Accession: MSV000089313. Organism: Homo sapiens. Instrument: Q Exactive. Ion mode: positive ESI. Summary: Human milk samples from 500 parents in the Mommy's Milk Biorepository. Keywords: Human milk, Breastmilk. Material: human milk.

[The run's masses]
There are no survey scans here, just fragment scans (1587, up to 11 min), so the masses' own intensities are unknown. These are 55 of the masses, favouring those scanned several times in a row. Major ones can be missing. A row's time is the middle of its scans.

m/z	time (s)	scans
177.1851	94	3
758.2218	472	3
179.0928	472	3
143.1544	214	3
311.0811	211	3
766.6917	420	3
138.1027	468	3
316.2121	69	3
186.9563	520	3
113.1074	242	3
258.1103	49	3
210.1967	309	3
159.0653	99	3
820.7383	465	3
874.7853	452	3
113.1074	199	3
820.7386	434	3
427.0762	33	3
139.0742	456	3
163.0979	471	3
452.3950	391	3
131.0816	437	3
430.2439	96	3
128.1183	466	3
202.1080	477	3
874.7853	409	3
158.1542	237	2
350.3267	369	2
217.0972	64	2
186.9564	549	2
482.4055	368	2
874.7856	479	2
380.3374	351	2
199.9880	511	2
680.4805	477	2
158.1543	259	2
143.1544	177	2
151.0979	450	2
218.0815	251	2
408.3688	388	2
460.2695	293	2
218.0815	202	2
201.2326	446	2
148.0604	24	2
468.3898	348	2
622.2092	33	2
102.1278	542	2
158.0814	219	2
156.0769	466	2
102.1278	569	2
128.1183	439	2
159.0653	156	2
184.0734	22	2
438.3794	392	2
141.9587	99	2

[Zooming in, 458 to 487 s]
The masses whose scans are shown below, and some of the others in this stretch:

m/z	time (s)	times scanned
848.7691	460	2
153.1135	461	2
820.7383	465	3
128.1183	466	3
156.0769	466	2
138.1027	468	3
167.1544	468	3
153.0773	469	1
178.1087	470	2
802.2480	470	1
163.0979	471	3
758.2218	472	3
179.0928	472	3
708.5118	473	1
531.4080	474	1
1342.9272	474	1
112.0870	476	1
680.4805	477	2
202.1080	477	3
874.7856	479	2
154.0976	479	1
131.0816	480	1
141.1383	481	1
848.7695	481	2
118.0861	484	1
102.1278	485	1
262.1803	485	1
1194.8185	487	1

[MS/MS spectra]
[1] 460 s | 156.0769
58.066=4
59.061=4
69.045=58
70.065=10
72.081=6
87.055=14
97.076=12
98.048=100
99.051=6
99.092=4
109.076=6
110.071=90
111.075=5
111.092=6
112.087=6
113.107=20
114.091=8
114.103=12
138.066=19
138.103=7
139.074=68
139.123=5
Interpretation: [M+H]+ of C6H9N3O2, probably histidine, NC(Cc1c[nH]cn1)C(=O)O. (p = 0.76).
Chance of each structure for C6H9N3O2 [M+H]+:
  histidine, NC(Cc1c[nH]cn1)C(=O)O (76%)
  none of these (24%)
Fragment ions:
  59.061 C2H7N2+
  69.045 C3H5N2+
  70.065 C4H8N+
  72.081 C4H10N+
  87.055 C3H7N2O+
  97.076 C5H9N2+
  110.071 C5H8N3+ histidine immonium
  112.087 C5H10N3+
  138.066 C6H8N3O+
  139.074 C6H9N3O+•

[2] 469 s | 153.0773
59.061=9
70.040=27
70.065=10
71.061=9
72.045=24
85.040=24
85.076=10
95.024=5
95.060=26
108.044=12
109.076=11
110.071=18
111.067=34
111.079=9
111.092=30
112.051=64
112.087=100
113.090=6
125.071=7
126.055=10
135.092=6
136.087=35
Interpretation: Ion formula probably C6H9N4O+. (p = 0.85).
Fragment ions:
  59.061 C2H7N2+
  70.065 C4H8N+
  71.061 C3H7N2+
  72.045 C3H6NO+
  85.040 C3H5N2O+
  85.076 C4H9N2+
  95.024 C4H3N2O+
  95.060 C5H7N2+
  110.071 C5H8N3+
  111.067 C4H7N4+
  112.051 C4H6N3O+

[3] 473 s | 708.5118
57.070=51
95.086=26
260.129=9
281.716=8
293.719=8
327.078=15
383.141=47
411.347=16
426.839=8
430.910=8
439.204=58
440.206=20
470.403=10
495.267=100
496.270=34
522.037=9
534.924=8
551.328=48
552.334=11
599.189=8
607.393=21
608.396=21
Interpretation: Small ions: 95.086 C7H11+.

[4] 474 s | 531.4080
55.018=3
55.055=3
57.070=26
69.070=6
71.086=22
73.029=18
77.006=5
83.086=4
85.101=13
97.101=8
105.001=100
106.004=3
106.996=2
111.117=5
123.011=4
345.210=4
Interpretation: Likely CCCCCCCCCCCCOC(=O)CCSCCC(=O)OCCCCCCC(O)CCCCC or a close isomer (C30H58O5S, [M+H]+). (p = 0.87). Likely class: Carboxylic acids and derivatives.
Fragment ions:
  57.070 C4H9+
  69.070 C5H9+
  71.086 C5H11+
  73.029 C3H5O2+
  77.006 C2H5OS+
  85.101 C6H13+
  97.101 C7H13+
  105.001 C3H5O2S+
  111.117 C8H15+
  123.011 C3H7O3S+
  345.210 C18H33O4S+

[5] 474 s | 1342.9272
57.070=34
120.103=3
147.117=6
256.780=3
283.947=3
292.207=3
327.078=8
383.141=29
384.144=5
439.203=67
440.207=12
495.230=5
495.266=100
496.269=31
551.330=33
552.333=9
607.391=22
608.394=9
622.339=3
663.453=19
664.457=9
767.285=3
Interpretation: [2M+NH4]+ of C42H63O4P, probably Tris(2,4-di-tert-butylphenyl)phosphate, CC(C)(C)c1ccc(OP(=O)(Oc2ccc(C(C)(C)C)cc2C(C)(C)C)Oc2ccc(C(C)(C)C)cc2C(C)(C)C)c(C(C)(C)C)c1. (p = 0.77). Likely class: Organic phosphoric acids and derivatives. Another ion of the same compound would help confirm this.
Fragment ions:
  57.070 C4H9+ (*C(C)(C)C)
  147.117 C11H15+
  327.078 C18H16O4P+
  383.141 C22H24O4P+
  439.203 C26H32O4P+
  495.230 C29H36O5P+
  495.266 C30H40O4P+

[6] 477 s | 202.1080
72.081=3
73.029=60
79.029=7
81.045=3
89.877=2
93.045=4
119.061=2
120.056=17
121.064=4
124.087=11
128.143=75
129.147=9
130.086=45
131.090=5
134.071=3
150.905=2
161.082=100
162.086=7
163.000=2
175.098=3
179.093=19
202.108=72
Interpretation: Ion formula C9H16NO4+; adduct and structure open. A better scan would help confirm this.

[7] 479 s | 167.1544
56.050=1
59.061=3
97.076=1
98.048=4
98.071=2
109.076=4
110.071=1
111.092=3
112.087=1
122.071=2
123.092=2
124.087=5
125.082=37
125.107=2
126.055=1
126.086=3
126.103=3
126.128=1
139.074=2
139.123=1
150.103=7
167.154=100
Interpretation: Ion formula probably C10H19N2+. Another ion of the same compound would help confirm this.

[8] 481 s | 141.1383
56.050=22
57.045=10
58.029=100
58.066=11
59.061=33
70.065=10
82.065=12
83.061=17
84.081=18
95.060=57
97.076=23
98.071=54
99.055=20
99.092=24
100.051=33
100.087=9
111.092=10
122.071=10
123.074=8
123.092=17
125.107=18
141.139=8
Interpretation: Ion formula probably C8H17N2+. May be an in-source fragment. Much of the strong signal is not assigned to this ion.

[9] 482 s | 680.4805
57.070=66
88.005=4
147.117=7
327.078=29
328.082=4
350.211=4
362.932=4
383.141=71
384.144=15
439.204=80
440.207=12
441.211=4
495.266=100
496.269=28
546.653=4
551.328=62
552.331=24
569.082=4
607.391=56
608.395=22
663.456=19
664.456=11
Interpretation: Comes out with scan 5, and together they fit one molecule, C42H63O4P, as [2M+NH4]+ there and [M+NH4]+ here. [M+NH4]+ of C42H63O4P, probably Tris(2,4-di-tert-butylphenyl)phosphate, CC(C)(C)c1ccc(OP(=O)(Oc2ccc(C(C)(C)C)cc2C(C)(C)C)Oc2ccc(C(C)(C)C)cc2C(C)(C)C)c(C(C)(C)C)c1. (p = 0.75). Likely class: Organic phosphoric acids and derivatives.
Chance of each structure for C42H63O4P [M+NH4]+:
  Tris(2,4-di-tert-butylphenyl)phosphate, CC(C)(C)c1ccc(OP(=O)(Oc2ccc(C(C)(C)C)cc2C(C)(C)C)Oc2ccc(C(C)(C)C)cc2C(C)(C)C)c(C(C)(C)C)c1 (75%)
  none of these (25%)
Fragment ions:
  57.070 C4H9+ (*C(C)(C)C)
  147.117 C11H15+
  327.078 C18H16O4P+
  383.141 C22H24O4P+
  439.204 C26H32O4P+
  495.266 C30H40O4P+
  551.328 C34H48O4P+
  607.391 C38H56O4P+
  663.456 C42H64O4P+

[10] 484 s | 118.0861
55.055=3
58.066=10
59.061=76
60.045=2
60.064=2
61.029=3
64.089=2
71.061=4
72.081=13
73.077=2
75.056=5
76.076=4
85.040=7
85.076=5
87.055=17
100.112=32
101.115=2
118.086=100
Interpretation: Ion formula C5H12NO2+; adduct and structure open.

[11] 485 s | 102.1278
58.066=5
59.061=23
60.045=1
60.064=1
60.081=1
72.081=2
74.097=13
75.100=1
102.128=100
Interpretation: Ion formula C6H16N+; adduct and structure open. May be an in-source fragment.

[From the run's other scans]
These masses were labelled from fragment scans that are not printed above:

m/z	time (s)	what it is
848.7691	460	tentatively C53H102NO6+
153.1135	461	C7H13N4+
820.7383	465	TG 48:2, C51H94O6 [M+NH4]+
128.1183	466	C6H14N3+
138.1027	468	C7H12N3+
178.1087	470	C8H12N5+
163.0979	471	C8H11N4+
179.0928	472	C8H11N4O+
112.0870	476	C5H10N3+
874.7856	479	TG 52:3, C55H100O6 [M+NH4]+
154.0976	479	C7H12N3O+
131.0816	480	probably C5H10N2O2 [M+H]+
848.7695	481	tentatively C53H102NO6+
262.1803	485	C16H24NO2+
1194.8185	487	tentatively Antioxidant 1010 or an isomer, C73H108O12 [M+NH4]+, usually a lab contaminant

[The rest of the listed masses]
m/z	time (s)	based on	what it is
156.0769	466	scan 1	likely histidine, C6H9N3O2 [M+H]+
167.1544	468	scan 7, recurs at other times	tentatively C10H19N2+ (perhaps background, or a peak's tail)
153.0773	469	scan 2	tentatively C6H9N4O+
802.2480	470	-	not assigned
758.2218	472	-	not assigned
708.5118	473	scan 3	not assigned
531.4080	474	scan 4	likely CCCCCCCCCCCCOC(=O)CCSCCC(=O)OCCCCCCC(O)CCCCC or an isomer, C30H58O5S [M+H]+, usually a lab contaminant
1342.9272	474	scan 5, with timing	probably [2M+NH4]+ of the molecule that gives 680.4805 (likely Tris(2,4-di-tert-butylphenyl)phosphate), usually a lab contaminant
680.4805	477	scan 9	likely Tris(2,4-di-tert-butylphenyl)phosphate, C42H63O4P [M+NH4]+, usually a lab contaminant
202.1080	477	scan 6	probably C9H16NO4+
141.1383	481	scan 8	tentatively C8H17N2+ (the spectrum may be mixed)
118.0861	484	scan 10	probably C5H12NO2+
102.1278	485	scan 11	probably C6H16N+

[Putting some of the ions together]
- At 477 s, 2 masses probably come from one molecule, likely Tris(2,4-di-tert-butylphenyl)phosphate (C42H63O4P), usually a lab contaminant: 680.4805 [M+NH4]+ and 1342.9272 [2M+NH4]+.